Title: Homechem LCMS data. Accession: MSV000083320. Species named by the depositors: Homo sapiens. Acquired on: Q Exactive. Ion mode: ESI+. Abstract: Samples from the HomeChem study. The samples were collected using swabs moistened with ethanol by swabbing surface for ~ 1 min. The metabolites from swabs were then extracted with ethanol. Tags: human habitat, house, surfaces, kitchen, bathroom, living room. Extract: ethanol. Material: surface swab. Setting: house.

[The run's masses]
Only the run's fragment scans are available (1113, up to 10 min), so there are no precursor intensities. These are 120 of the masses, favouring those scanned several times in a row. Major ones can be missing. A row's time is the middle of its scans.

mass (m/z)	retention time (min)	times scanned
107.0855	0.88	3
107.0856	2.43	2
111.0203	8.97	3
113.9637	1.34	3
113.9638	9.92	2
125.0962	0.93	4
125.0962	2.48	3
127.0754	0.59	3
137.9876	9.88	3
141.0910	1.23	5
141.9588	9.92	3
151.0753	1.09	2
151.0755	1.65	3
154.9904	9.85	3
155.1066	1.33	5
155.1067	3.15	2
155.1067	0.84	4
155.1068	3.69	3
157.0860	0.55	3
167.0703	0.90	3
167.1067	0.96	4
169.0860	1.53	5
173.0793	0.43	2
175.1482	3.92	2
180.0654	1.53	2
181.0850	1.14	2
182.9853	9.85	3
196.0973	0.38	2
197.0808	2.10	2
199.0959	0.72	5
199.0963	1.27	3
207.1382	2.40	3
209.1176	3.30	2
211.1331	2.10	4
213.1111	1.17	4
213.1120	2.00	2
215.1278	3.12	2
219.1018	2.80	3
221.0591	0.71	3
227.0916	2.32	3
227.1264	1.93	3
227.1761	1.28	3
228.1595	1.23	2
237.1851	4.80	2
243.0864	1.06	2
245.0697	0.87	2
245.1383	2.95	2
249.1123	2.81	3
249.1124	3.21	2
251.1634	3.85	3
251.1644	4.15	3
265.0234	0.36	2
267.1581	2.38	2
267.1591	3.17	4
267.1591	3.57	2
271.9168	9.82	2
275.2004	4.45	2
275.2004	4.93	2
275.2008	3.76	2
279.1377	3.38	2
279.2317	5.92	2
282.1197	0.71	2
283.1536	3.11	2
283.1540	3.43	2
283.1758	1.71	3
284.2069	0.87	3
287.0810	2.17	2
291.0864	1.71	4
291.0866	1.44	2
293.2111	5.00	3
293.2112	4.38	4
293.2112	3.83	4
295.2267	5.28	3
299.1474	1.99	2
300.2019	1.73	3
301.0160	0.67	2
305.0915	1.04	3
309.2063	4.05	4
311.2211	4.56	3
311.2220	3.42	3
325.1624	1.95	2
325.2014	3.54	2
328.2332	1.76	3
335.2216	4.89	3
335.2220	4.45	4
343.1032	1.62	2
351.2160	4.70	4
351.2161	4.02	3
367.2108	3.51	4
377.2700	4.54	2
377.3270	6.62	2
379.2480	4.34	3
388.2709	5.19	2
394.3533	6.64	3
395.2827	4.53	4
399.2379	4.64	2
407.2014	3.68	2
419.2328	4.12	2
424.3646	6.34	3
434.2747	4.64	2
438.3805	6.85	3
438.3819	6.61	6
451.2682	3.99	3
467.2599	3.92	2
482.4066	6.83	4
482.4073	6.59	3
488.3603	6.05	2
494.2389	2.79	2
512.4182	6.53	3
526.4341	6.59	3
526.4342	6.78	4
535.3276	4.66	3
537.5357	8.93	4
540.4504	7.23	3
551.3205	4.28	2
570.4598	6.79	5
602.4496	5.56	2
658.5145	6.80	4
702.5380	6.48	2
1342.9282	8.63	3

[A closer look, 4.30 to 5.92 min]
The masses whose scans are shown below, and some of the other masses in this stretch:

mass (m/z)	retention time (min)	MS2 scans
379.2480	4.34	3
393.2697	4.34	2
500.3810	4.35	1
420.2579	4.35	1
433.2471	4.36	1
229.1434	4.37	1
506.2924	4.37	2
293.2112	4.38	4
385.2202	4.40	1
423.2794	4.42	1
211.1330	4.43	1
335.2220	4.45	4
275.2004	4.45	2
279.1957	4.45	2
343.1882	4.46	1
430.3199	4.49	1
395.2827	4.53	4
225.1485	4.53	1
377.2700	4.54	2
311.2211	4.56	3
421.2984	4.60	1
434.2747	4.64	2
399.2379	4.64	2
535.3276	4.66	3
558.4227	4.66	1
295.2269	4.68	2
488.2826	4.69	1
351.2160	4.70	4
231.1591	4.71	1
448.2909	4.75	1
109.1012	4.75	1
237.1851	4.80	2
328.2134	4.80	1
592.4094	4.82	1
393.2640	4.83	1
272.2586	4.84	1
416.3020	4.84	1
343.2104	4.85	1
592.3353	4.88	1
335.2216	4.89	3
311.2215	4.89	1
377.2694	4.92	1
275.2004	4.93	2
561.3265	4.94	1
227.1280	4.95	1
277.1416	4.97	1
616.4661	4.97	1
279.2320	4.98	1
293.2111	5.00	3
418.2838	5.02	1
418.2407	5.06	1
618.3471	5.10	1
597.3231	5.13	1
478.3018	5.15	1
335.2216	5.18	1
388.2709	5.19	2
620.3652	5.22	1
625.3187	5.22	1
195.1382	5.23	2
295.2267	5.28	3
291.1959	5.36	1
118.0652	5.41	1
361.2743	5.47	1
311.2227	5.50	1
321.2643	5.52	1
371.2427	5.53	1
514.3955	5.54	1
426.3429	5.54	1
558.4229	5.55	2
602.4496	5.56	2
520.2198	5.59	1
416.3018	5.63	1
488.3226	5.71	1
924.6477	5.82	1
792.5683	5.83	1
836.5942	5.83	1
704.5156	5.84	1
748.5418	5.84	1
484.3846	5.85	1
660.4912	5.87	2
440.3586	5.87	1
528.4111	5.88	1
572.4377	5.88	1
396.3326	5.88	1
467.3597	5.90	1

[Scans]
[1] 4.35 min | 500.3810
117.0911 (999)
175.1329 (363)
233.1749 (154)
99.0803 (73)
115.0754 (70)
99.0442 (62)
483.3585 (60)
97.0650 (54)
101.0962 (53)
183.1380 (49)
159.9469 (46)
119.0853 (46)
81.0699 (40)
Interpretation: Likely PPG (8), CC(O)COC(C)COC(C)COC(C)COC(C)COC(C)COC(C)COC(C)CO (C24H50O9, [M+NH4]+). (p = 0.75). Likely class: Organooxygen compounds.
Candidates for C24H50O9 [M+NH4]+, with the chance of each: PPG (8), CC(O)COC(C)COC(C)COC(C)COC(C)COC(C)COC(C)COC(C)CO: 75% | OCCCOCCCOCCCOCCCOCCCOCCCOCCCOCCCO: 5% | CC(O)COC(C)COC(C)COC(C)COCC(C)OCC(C)OCC(C)OCC(C)O: 4% | not listed: 16%
Annotated peaks: m/z 233.1749 C12H25O4+ | m/z 183.1380 C11H19O2+ | m/z 175.1329 C9H19O3+ | m/z 119.0853 C9H11+ | m/z 117.0911 C6H13O2+ | m/z 115.0754 C6H11O2+ | m/z 101.0962 C6H13O+ | m/z 99.0803 C6H11O+ | m/z 99.0442 C5H7O2+ | m/z 97.0650 C6H9O+ | m/z 81.0699 C6H9+

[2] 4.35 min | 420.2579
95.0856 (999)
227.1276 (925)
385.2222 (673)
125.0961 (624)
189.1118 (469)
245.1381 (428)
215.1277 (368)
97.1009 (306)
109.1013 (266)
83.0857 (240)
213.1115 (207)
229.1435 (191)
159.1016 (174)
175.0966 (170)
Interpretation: Ion formula probably C20H38NO8+.
Annotated peaks: m/z 385.2222 C20H33O7+ loss of H2O + NH3 | m/z 245.1381 C12H21O5+ | m/z 229.1435 C12H21O4+ | m/z 227.1276 C12H19O4+ | m/z 215.1277 C11H19O4+ | m/z 213.1115 C11H17O4+ | m/z 189.1118 C9H17O4+ | m/z 175.0966 C8H15O4+ | m/z 159.1016 C8H15O3+ | m/z 125.0961 C8H13O+ | m/z 109.1013 C8H13+ | m/z 97.1009 C7H13+ | m/z 95.0856 C7H11+ | m/z 83.0857 C6H11+

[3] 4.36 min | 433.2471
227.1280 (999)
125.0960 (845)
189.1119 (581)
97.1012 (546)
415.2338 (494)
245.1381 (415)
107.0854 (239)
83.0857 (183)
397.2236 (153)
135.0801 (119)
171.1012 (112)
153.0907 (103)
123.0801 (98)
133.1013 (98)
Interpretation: Reads as magnesium adduct ion (MgC18H39N3O5S+). (p = 0.54)

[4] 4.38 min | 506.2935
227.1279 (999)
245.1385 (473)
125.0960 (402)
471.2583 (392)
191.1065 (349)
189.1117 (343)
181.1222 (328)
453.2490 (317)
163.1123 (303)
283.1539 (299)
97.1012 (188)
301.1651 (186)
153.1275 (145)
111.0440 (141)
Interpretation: C24H44NO10+; most likely C24H40O10 as [M+NH4]+. No structure assigned. (p = 0.88).
Annotated peaks: m/z 471.2583 C24H39O9+ loss of H2O + NH3 | m/z 453.2490 C24H37O8+ loss of 2 H2O + NH3 | m/z 301.1651 C15H25O6+ | m/z 283.1539 C15H23O5+ | m/z 245.1385 C12H21O5+ | m/z 227.1279 C12H19O4+ | m/z 191.1065 C12H15O2+ | m/z 189.1117 C9H17O4+ | m/z 181.1222 C11H17O2+ | m/z 163.1123 C11H15O+ | m/z 153.1275 C10H17O+ | m/z 125.0960 C8H13O+ | m/z 111.0440 C6H7O2+ | m/z 97.1012 C7H13+

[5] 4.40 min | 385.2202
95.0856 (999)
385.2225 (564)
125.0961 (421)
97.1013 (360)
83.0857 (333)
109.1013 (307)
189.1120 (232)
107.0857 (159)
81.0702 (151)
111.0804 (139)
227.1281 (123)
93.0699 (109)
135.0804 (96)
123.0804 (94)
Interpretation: Ion formula probably C20H33O7+. Another ion of the same compound would help confirm this. (p = 0.76).
Annotated peaks: m/z 385.2225 C20H33O7+ precursor | m/z 227.1281 C12H19O4+ | m/z 189.1120 C9H17O4+ | m/z 135.0804 C9H11O+ | m/z 125.0961 C8H13O+ | m/z 123.0804 C8H11O+ | m/z 111.0804 C7H11O+ | m/z 109.1013 C8H13+ | m/z 107.0857 C8H11+ | m/z 97.1013 C7H13+ | m/z 95.0856 C7H11+ | m/z 93.0699 C7H9+ | m/z 83.0857 C6H11+ | m/z 81.0702 C6H9+

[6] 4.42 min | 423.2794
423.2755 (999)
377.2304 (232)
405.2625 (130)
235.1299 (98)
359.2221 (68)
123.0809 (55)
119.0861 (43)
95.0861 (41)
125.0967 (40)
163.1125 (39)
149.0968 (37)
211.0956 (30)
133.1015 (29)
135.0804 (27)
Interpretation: Small ions: 163.1125 C11H15O+, 149.0968 C10H13O+, 135.0804 C9H11O+, 133.1015 C10H13+, 125.0967 C8H13O+, 123.0809 C8H11O+, 119.0861 C9H11+, 95.0861 C7H11+. No formula scored well. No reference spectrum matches.

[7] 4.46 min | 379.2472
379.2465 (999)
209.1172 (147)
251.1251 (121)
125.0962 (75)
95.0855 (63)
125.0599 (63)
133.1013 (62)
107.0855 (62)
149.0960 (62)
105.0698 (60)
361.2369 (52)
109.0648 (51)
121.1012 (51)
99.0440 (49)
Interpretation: C22H35O5+; most likely C22H34O5 as [M+H]+. No structure assigned. (p = 0.81).
Annotated peaks: m/z 379.2465 C22H35O5+ precursor | m/z 361.2369 C22H33O4+ loss of H2O | m/z 209.1172 C12H17O3+ | m/z 149.0960 C10H13O+ | m/z 133.1013 C10H13+ | m/z 125.0962 C8H13O+ | m/z 125.0599 C7H9O2+ | m/z 121.1012 C9H13+ | m/z 109.0648 C7H9O+ | m/z 107.0855 C8H11+ | m/z 105.0698 C8H9+ | m/z 99.0440 C5H7O2+ | m/z 95.0855 C7H11+

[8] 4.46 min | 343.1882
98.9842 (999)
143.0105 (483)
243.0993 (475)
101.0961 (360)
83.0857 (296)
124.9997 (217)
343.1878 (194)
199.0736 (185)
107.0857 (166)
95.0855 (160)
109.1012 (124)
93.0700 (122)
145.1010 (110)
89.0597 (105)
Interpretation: [M+H]+ of C14H31O7P; best candidate, uncertain: bis(2-butoxyethyl) 2-hydroxyethyl phosphate, CCCCOCCOP(=O)(OCCO)OCCOCCCC. (p = 0.57).
Candidates for C14H31O7P [M+H]+, with the chance of each: bis(2-butoxyethyl) 2-hydroxyethyl phosphate, CCCCOCCOP(=O)(OCCO)OCCOCCCC: 57% | CCCCOCCOCCOP(=O)(O)OCCOCCCC (in silico): 5% | not listed: 38%
Annotated peaks: m/z 343.1878 C14H32O7P+ precursor | m/z 243.0993 C8H20O6P+ | m/z 199.0736 C6H16O5P+ | m/z 145.1010 C11H13+ | m/z 143.0105 C2H8O5P+ | m/z 124.9997 C2H6O4P+ | m/z 109.1012 C8H13+ | m/z 107.0857 C8H11+ | m/z 101.0961 C6H13O+ | m/z 98.9842 H4O4P+ | m/z 95.0855 C7H11+ | m/z 93.0700 C7H9+ | m/z 89.0597 C4H9O2+ | m/z 83.0857 C6H11+

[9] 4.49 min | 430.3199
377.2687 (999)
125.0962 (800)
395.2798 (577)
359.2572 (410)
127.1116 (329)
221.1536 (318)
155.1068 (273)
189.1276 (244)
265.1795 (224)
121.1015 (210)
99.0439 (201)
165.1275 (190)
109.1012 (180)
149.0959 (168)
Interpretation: Small ions: 165.1275 C11H17O+, 155.1068 C9H15O2+, 125.0962 C8H13O+, 121.1015 C9H13+, 109.1012 C8H13+, 99.0439 C5H7O2+. No formula scored well. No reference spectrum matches.

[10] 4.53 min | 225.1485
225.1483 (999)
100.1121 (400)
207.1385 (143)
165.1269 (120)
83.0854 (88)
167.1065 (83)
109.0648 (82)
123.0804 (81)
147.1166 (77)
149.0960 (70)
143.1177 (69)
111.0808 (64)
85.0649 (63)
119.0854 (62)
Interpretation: C13H21O3+; most likely C13H20O3 as [M+H]+. No structure assigned. (p = 0.74).
Annotated peaks: m/z 225.1483 C13H21O3+ precursor | m/z 207.1385 C13H19O2+ loss of H2O | m/z 167.1065 C10H15O2+ loss of C3H6O | m/z 165.1269 C11H17O+ loss of C2H4O2 | m/z 149.0960 C10H13O+ loss of C3H8O2 | m/z 147.1166 C11H15+ loss of C2H6O3 | m/z 123.0804 C8H11O+ | m/z 119.0854 C9H11+ | m/z 111.0808 C7H11O+ | m/z 109.0648 C7H9O+ | m/z 85.0649 C5H9O+ | m/z 83.0854 C6H11+

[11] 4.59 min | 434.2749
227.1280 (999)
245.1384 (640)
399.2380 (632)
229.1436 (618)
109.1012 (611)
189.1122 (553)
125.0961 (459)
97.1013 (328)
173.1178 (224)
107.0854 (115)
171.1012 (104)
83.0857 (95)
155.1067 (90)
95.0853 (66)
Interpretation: C21H40NO8+; most likely C21H36O8 as [M+NH4]+. No structure assigned. (p = 0.98).
Annotated peaks: m/z 399.2380 C21H35O7+ loss of H2O + NH3 | m/z 245.1384 C12H21O5+ | m/z 229.1436 C12H21O4+ | m/z 227.1280 C12H19O4+ | m/z 189.1122 C9H17O4+ | m/z 173.1178 C9H17O3+ | m/z 171.1012 C9H15O3+ | m/z 155.1067 C9H15O2+ | m/z 125.0961 C8H13O+ | m/z 109.1012 C8H13+ | m/z 107.0854 C8H11+ | m/z 97.1013 C7H13+ | m/z 95.0853 C7H11+ | m/z 83.0857 C6H11+

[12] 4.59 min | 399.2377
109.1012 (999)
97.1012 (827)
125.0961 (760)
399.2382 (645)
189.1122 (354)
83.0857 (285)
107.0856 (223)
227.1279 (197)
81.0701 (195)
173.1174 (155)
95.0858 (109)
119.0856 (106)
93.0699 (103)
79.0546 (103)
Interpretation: Elutes with scan 11, and together they fit one molecule, C21H36O8, as [M+NH4]+ there and [M+H-H2O]+ here. The ion is then C21H35O7+.
Annotated peaks: m/z 399.2382 C21H35O7+ precursor | m/z 227.1279 C12H19O4+ | m/z 189.1122 C9H17O4+ | m/z 173.1174 C9H17O3+ | m/z 125.0961 C8H13O+ | m/z 119.0856 C9H11+ | m/z 109.1012 C8H13+ | m/z 107.0856 C8H11+ | m/z 97.1012 C7H13+ | m/z 95.0858 C7H11+ | m/z 93.0699 C7H9+ | m/z 83.0857 C6H11+ | m/z 81.0701 C6H9+ | m/z 79.0546 C6H7+

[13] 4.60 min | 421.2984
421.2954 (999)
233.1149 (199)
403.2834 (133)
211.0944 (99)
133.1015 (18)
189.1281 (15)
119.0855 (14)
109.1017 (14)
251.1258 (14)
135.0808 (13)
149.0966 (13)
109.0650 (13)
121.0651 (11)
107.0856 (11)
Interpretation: Small ions: 149.0966 C10H13O+, 135.0808 C9H11O+, 133.1015 C10H13+, 121.0651 C8H9O+, 119.0855 C9H11+, 109.1017 C8H13+, 109.0650 C7H9O+, 107.0856 C8H11+. No formula scored well. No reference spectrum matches.

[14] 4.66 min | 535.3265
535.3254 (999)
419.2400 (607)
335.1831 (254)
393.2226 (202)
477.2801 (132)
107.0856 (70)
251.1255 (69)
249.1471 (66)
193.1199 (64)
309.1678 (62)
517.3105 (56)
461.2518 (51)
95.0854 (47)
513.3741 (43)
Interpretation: Ion formula probably C28H48NaO8+. A better scan would help confirm this. (p = 0.55).
Annotated peaks: m/z 535.3254 C28H48NaO8+ precursor | m/z 461.2518 C24H38NaO7+ loss of C4H10O | m/z 419.2400 C22H36NaO6+ | m/z 335.1831 C17H28NaO5+ | m/z 309.1678 C15H26NaO5+ | m/z 251.1255 C12H20NaO4+ | m/z 249.1471 C13H22NaO3+ | m/z 193.1199 C10H18NaO2+ | m/z 107.0856 C8H11+ | m/z 95.0854 C7H11+

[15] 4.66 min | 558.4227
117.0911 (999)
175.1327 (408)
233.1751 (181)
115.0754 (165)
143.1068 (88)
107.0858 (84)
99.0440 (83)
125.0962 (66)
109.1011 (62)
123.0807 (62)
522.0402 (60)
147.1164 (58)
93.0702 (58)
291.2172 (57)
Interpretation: Likely PPG (9), CC(O)COC(C)COC(C)COC(C)COC(C)COC(C)COC(C)COC(C)COC(C)CO (C27H56O10, [M+NH4]+). A better scan would help confirm this. (p = 0.73).
Candidates for C27H56O10 [M+NH4]+, with the chance of each: PPG (9), CC(O)COC(C)COC(C)COC(C)COC(C)COC(C)COC(C)COC(C)COC(C)CO: 73% | not listed: 27%
Annotated peaks: m/z 291.2172 C15H31O5+ | m/z 233.1751 C12H25O4+ | m/z 175.1327 C9H19O3+ | m/z 147.1164 C11H15+ | m/z 143.1068 C8H15O2+ | m/z 125.0962 C8H13O+ | m/z 123.0807 C8H11O+ | m/z 117.0911 C6H13O2+ | m/z 115.0754 C6H11O2+ | m/z 109.1011 C8H13+ | m/z 107.0858 C8H11+ | m/z 99.0440 C5H7O2+ | m/z 93.0702 C7H9+

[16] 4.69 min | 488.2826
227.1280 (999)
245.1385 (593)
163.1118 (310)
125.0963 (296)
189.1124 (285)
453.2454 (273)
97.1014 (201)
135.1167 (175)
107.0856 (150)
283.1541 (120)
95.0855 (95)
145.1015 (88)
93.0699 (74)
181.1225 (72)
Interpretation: Losses from the precursor: H2O + NH3 to 453.2454. Small ions: 163.1118 C11H15O+, 145.1015 C11H13+, 135.1167 C10H15+, 125.0963 C8H13O+, 107.0856 C8H11+, 97.1014 C7H13+, 95.0855 C7H11+, 93.0699 C7H9+. No formula scored well. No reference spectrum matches.

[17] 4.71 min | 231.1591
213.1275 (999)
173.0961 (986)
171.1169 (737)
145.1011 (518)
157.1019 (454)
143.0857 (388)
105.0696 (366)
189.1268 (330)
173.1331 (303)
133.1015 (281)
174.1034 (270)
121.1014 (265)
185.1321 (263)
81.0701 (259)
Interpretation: Ion formula C12H23O4+; adduct and structure open. A better scan would help confirm this.

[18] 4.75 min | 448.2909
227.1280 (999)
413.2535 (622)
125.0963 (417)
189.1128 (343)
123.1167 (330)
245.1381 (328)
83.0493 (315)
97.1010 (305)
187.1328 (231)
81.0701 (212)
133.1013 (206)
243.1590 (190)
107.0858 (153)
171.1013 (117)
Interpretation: Ion formula probably C22H42NO8+.
Annotated peaks: m/z 413.2535 C22H37O7+ loss of H2O + NH3 | m/z 245.1381 C12H21O5+ | m/z 243.1590 C13H23O4+ | m/z 227.1280 C12H19O4+ | m/z 189.1128 C9H17O4+ | m/z 187.1328 C10H19O3+ | m/z 171.1013 C9H15O3+ | m/z 133.1013 C10H13+ | m/z 125.0963 C8H13O+ | m/z 123.1167 C9H15+ | m/z 107.0858 C8H11+ | m/z 97.1010 C7H13+ | m/z 83.0493 C5H7O+ | m/z 81.0701 C6H9+

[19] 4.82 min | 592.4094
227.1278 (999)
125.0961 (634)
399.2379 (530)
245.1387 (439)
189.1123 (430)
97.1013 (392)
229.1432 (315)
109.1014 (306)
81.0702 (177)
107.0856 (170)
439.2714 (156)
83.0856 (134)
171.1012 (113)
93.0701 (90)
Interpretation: Small ions: 125.0961 C8H13O+, 109.1014 C8H13+, 107.0856 C8H11+, 97.1013 C7H13+, 93.0701 C7H9+, 83.0856 C6H11+, 81.0702 C6H9+. No formula scored well. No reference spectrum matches.

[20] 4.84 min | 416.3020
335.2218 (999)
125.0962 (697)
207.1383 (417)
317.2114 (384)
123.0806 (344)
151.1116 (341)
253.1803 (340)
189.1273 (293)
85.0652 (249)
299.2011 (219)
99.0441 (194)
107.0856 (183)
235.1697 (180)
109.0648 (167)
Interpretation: Ranked ion formulas (unconfirmed): C22H42NO6+, score 0.52. If C22H42NO6+: peaks explained: 335.2218 C20H31O4+, 317.2114 C20H29O3+, 299.2011 C20H27O2+, 253.1803 C15H25O3+, 207.1383 C13H19O2+, 189.1273 C13H17O+, 151.1116 C10H15O+, 125.0962 C8H13O+, 123.0806 C8H11O+, 109.0648 C7H9O+, 107.0856 C8H11+, 99.0441 C5H7O2+, 85.0652 C5H9O+. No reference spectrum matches.

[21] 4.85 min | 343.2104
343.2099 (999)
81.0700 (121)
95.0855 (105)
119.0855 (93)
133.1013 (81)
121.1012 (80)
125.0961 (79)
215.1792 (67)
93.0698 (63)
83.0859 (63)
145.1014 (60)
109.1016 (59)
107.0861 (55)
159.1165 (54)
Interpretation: Ion formula probably C18H31O6+. Another ion of the same compound would help confirm this. (p = 0.75).
Annotated peaks: m/z 343.2099 C18H31O6+ precursor | m/z 215.1792 C16H23+ | m/z 159.1165 C12H15+ | m/z 145.1014 C11H13+ | m/z 133.1013 C10H13+ | m/z 125.0961 C8H13O+ | m/z 121.1012 C9H13+ | m/z 119.0855 C9H11+ | m/z 109.1016 C8H13+ | m/z 107.0861 C8H11+ | m/z 95.0855 C7H11+ | m/z 93.0698 C7H9+ | m/z 83.0859 C6H11+ | m/z 81.0700 C6H9+

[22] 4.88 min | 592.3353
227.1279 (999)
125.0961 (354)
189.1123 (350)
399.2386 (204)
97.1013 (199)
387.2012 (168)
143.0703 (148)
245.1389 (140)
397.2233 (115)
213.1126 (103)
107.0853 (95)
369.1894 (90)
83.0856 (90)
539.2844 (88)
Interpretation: Ion formula probably C28H50NO12+.
Annotated peaks: m/z 539.2844 C28H43O10+ loss of 2 H2O + NH3 | m/z 399.2386 C21H35O7+ | m/z 397.2233 C21H33O7+ | m/z 387.2012 C19H31O8+ | m/z 369.1894 C19H29O7+ | m/z 245.1389 C12H21O5+ | m/z 227.1279 C12H19O4+ | m/z 213.1126 C11H17O4+ | m/z 189.1123 C9H17O4+ | m/z 143.0703 C7H11O3+ | m/z 125.0961 C8H13O+ | m/z 107.0853 C8H11+ | m/z 97.1013 C7H13+ | m/z 83.0856 C6H11+

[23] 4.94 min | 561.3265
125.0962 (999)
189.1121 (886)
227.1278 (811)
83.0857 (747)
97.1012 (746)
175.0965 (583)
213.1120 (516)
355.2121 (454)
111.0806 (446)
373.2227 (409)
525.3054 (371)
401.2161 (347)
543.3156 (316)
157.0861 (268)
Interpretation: Ion formula probably C28H49O11+.
Annotated peaks: m/z 543.3156 C28H47O10+ loss of H2O | m/z 525.3054 C28H45O9+ loss of 2 H2O | m/z 401.2161 C20H33O8+ | m/z 373.2227 C19H33O7+ | m/z 355.2121 C19H31O6+ | m/z 227.1278 C12H19O4+ | m/z 213.1120 C11H17O4+ | m/z 189.1121 C9H17O4+ | m/z 175.0965 C8H15O4+ | m/z 157.0861 C8H13O3+ | m/z 125.0962 C8H13O+ | m/z 111.0806 C7H11O+ | m/z 97.1012 C7H13+ | m/z 83.0857 C6H11+

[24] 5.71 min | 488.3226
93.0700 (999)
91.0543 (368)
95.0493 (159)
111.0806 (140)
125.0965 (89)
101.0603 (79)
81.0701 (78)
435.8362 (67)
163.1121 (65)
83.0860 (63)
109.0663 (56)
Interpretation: Ion formula probably C25H46NO8+. Another ion of the same compound would help confirm this. (p = 0.53).
Annotated peaks: m/z 163.1121 C11H15O+ | m/z 125.0965 C8H13O+ | m/z 111.0806 C7H11O+ | m/z 101.0603 C5H9O2+ | m/z 95.0493 C6H7O+ | m/z 93.0700 C7H9+ | m/z 91.0543 C7H7+ | m/z 83.0860 C6H11+ | m/z 81.0701 C6H9+

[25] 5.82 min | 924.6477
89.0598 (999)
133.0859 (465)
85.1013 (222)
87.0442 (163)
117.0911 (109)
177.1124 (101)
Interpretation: [M+NH4]+ of C44H90O18; a weak lead is CCCCCCCCCCOCCOCCOCCOCCOCCOCCOCCOCCOCCOCCOCCOCCOCCOCCOCCOCCOCCO or something close to it. (p = 0.52).
Candidates for C44H90O18 [M+NH4]+, with the chance of each: CCCCCCCCCCOCCOCCOCCOCCOCCOCCOCCOCCOCCOCCOCCOCCOCCOCCOCCOCCOCCO: 41% | not listed: 59%
Annotated peaks: m/z 177.1124 C8H17O4+ | m/z 133.0859 C6H13O3+ | m/z 117.0911 C6H13O2+ | m/z 89.0598 C4H9O2+ | m/z 87.0442 C4H7O2+ | m/z 85.1013 C6H13+

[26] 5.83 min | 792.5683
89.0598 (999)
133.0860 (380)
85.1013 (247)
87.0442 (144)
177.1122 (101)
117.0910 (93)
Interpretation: [M+NH4]+ of C38H78O15; a weak lead is CCCCCCCCCCOCCOCCOCCOCCOCCOCCOCCOCCOCCOCCOCCOCCOCCOCCO or something close to it. (p = 0.69). Likely class: Organooxygen compounds.
Annotated peaks: m/z 177.1122 C8H17O4+ | m/z 133.0860 C6H13O3+ | m/z 117.0910 C6H13O2+ | m/z 89.0598 C4H9O2+ | m/z 87.0442 C4H7O2+ | m/z 85.1013 C6H13+

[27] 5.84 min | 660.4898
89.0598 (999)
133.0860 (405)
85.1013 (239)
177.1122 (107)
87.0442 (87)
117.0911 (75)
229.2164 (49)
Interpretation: [M+NH4]+ of C32H66O12; a weak lead is CCCCCCCCCCOCCOCCOCCOCCOCCOCCOCCOCCOCCOCCOCCO or something close to it. (p = 0.59). Likely class: Organooxygen compounds.
Annotated peaks: m/z 229.2164 C14H29O2+ | m/z 177.1122 C8H17O4+ | m/z 133.0860 C6H13O3+ | m/z 117.0911 C6H13O2+ | m/z 89.0598 C4H9O2+ | m/z 87.0442 C4H7O2+ | m/z 85.1013 C6H13+

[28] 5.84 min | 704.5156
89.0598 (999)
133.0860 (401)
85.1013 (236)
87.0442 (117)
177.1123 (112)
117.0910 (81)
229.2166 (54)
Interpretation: [M+NH4]+ of C34H70O13; a weak lead is CCCCCCCCCCOCCOCCOCCOCCOCCOCCOCCOCCOCCOCCOCCOCCO or something close to it. (p = 0.54).
Annotated peaks: m/z 229.2166 C14H29O2+ | m/z 177.1123 C8H17O4+ | m/z 133.0860 C6H13O3+ | m/z 117.0910 C6H13O2+ | m/z 89.0598 C4H9O2+ | m/z 87.0442 C4H7O2+ | m/z 85.1013 C6H13+

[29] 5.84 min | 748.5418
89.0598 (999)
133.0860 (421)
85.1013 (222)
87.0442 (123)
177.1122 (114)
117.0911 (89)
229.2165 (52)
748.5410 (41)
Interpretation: [M+NH4]+ of C36H74O14; a weak lead is CCCCCCCCCCOCCOCCOCCOCCOCCOCCOCCOCCOCCOCCOCCOCCOCCO or something close to it. (p = 0.59).
Annotated peaks: m/z 748.5410 C36H78NO14+ precursor | m/z 229.2165 C14H29O2+ | m/z 177.1122 C8H17O4+ | m/z 133.0860 C6H13O3+ | m/z 117.0911 C6H13O2+ | m/z 89.0598 C4H9O2+ | m/z 87.0442 C4H7O2+ | m/z 85.1013 C6H13+

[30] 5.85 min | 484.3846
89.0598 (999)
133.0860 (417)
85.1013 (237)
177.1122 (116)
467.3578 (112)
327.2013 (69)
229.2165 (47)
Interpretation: [M+NH4]+ of C24H50O8; a weak lead is CCCCCCCCCCOCCOCCOCCOCCOCCOCCOCCO or something close to it. (p = 0.66). Likely class: Organooxygen compounds.
Annotated peaks: m/z 467.3578 C24H51O8+ loss of NH3 | m/z 327.2013 C14H31O8+ | m/z 229.2165 C14H29O2+ | m/z 177.1122 C8H17O4+ | m/z 133.0860 C6H13O3+ | m/z 89.0598 C4H9O2+ | m/z 85.1013 C6H13+

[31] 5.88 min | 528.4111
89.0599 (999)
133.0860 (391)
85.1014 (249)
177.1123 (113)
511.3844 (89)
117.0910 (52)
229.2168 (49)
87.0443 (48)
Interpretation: Likely CCCCCCCCCCOCCOCCOCCOCCOCCOCCOCCOCCO or a close isomer (C26H54O9, [M+NH4]+). (p = 0.70). Likely class: Organooxygen compounds.
Annotated peaks: m/z 511.3844 C26H55O9+ loss of NH3 | m/z 229.2168 C14H29O2+ | m/z 177.1123 C8H17O4+ | m/z 133.0860 C6H13O3+ | m/z 117.0910 C6H13O2+ | m/z 89.0599 C4H9O2+ | m/z 87.0443 C4H7O2+ | m/z 85.1014 C6H13+

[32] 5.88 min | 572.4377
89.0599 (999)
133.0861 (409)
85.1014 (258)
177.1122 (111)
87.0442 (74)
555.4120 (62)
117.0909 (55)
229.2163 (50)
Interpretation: [M+NH4]+ of C28H58O10; a weak lead is CCCCCCCCCCOCCOCCOCCOCCOCCOCCOCCOCCOCCO or something close to it. (p = 0.52). Likely class: Organooxygen compounds.
Annotated peaks: m/z 555.4120 C28H59O10+ loss of NH3 | m/z 229.2163 C14H29O2+ | m/z 177.1122 C8H17O4+ | m/z 133.0861 C6H13O3+ | m/z 117.0909 C6H13O2+ | m/z 89.0599 C4H9O2+ | m/z 87.0442 C4H7O2+ | m/z 85.1014 C6H13+

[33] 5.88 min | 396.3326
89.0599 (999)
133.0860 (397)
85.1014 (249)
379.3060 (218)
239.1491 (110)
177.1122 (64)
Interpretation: [M+NH4]+ of C20H42O6; a weak lead is 2-[2-[2-[2-(2-decoxyethoxy)ethoxy]ethoxy]ethoxy]ethanol, CCCCCCCCCCOCCOCCOCCOCCOCCO or something close to it. (p = 0.52). Likely class: Organooxygen compounds.
Annotated peaks: m/z 379.3060 C20H43O6+ loss of NH3 | m/z 239.1491 C10H23O6+ | m/z 177.1122 C8H17O4+ | m/z 133.0860 C6H13O3+ | m/z 89.0599 C4H9O2+ | m/z 85.1014 C6H13+

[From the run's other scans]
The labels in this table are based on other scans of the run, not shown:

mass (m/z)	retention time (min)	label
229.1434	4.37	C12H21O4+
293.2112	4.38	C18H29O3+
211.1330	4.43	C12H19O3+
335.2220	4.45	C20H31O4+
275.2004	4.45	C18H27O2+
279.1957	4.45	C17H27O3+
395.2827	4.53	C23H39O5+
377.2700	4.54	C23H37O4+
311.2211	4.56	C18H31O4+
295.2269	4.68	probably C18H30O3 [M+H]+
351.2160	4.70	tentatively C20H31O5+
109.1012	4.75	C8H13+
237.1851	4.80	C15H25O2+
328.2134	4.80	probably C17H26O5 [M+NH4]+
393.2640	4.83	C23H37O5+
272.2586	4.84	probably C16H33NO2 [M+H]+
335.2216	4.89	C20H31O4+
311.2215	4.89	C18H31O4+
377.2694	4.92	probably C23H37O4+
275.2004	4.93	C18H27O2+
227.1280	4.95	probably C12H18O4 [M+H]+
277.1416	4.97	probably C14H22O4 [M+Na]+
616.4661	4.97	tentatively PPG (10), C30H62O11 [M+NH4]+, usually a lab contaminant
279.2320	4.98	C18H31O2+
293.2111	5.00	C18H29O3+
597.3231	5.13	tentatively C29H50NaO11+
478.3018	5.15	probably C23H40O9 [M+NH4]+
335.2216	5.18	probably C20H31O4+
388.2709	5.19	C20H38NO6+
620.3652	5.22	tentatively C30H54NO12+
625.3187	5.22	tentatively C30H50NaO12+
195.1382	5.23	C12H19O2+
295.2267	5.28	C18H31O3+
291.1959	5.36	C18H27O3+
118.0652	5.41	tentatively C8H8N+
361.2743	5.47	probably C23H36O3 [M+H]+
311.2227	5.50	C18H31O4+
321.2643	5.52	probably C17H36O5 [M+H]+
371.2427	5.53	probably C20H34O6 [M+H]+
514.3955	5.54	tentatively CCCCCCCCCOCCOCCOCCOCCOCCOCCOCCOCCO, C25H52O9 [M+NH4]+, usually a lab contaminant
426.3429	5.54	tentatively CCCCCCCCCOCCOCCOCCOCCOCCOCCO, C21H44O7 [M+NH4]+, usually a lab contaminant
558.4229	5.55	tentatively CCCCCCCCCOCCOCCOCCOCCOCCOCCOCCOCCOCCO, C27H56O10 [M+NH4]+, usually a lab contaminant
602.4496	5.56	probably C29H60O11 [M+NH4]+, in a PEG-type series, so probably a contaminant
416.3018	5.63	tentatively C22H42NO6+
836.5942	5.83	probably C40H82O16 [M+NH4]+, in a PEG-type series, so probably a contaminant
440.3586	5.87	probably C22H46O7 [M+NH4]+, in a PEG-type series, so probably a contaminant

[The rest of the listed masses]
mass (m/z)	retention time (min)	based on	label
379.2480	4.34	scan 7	probably C22H34O5 [M+H]+
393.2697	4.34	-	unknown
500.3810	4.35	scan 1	likely PPG (8), C24H50O9 [M+NH4]+, usually a lab contaminant
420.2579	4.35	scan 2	tentatively C20H38NO8+
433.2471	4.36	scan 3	probably a magnesium adduct ion
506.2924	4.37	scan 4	probably C24H40O10 [M+NH4]+
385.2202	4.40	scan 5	tentatively C20H33O7+
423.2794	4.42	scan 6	unknown
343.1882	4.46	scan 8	tentatively bis(2-butoxyethyl) 2-hydroxyethyl phosphate, C14H31O7P [M+H]+, usually a lab contaminant
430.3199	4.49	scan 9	unknown
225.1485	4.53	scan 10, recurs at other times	probably C13H20O3 [M+H]+ (perhaps background, or a peak's tail)
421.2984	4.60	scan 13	unknown
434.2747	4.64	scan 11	probably C21H36O8 [M+NH4]+
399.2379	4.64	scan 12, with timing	probably [M+H-H2O]+ of the molecule that gives 434.2747 (C21H36O8)
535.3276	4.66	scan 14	tentatively C28H48NaO8+
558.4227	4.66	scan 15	likely PPG (9), C27H56O10 [M+NH4]+, usually a lab contaminant
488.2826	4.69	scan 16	unknown
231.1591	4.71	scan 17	probably C12H23O4+
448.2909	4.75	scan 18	tentatively C22H42NO8+
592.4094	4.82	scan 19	unknown
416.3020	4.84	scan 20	unknown
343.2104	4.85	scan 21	tentatively C18H31O6+
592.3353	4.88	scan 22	tentatively C28H50NO12+
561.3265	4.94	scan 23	tentatively C28H49O11+
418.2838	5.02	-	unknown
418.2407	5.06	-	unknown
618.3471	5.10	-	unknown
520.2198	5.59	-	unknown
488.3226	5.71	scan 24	tentatively C25H46NO8+
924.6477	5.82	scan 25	tentatively CCCCCCCCCCOCCOCCOCCOCCOCCOCCOCCOCCOCCOCCOCCOCCOCCOCCOCCOCCOCCO or an isomer, C44H90O18 [M+NH4]+, usually a lab contaminant
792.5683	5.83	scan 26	tentatively CCCCCCCCCCOCCOCCOCCOCCOCCOCCOCCOCCOCCOCCOCCOCCOCCOCCO or an isomer, C38H78O15 [M+NH4]+, usually a lab contaminant
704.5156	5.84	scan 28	tentatively CCCCCCCCCCOCCOCCOCCOCCOCCOCCOCCOCCOCCOCCOCCOCCO or an isomer, C34H70O13 [M+NH4]+, usually a lab contaminant
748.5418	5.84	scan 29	tentatively CCCCCCCCCCOCCOCCOCCOCCOCCOCCOCCOCCOCCOCCOCCOCCOCCO or an isomer, C36H74O14 [M+NH4]+, usually a lab contaminant
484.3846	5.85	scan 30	tentatively CCCCCCCCCCOCCOCCOCCOCCOCCOCCOCCO or an isomer, C24H50O8 [M+NH4]+, usually a lab contaminant
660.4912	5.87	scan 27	tentatively CCCCCCCCCCOCCOCCOCCOCCOCCOCCOCCOCCOCCOCCOCCO or an isomer, C32H66O12 [M+NH4]+, usually a lab contaminant
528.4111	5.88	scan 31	likely CCCCCCCCCCOCCOCCOCCOCCOCCOCCOCCOCCO or an isomer, C26H54O9 [M+NH4]+, usually a lab contaminant
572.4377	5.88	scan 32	tentatively CCCCCCCCCCOCCOCCOCCOCCOCCOCCOCCOCCOCCO or an isomer, C28H58O10 [M+NH4]+, usually a lab contaminant
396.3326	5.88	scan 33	tentatively 2-[2-[2-[2-(2-decoxyethoxy)ethoxy]ethoxy]ethoxy]ethanol or an isomer, C20H42O6 [M+NH4]+, usually a lab contaminant
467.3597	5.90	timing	probably [M+H]+ of the molecule that gives 484.3846 (tentatively CCCCCCCCCCOCCOCCOCCOCCOCCOCCOCCO or an isomer), usually a lab contaminant

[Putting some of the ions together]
- At 4.64 min, 2 masses probably come from one molecule, C21H36O8: 434.2747 [M+NH4]+ and 399.2379 [M+H-H2O]+.
- At 5.85 min, 2 masses probably come from one molecule, tentatively CCCCCCCCCCOCCOCCOCCOCCOCCOCCOCCO or an isomer (C24H50O8), usually a lab contaminant: 484.3846 [M+NH4]+ and 467.3597 [M+H]+.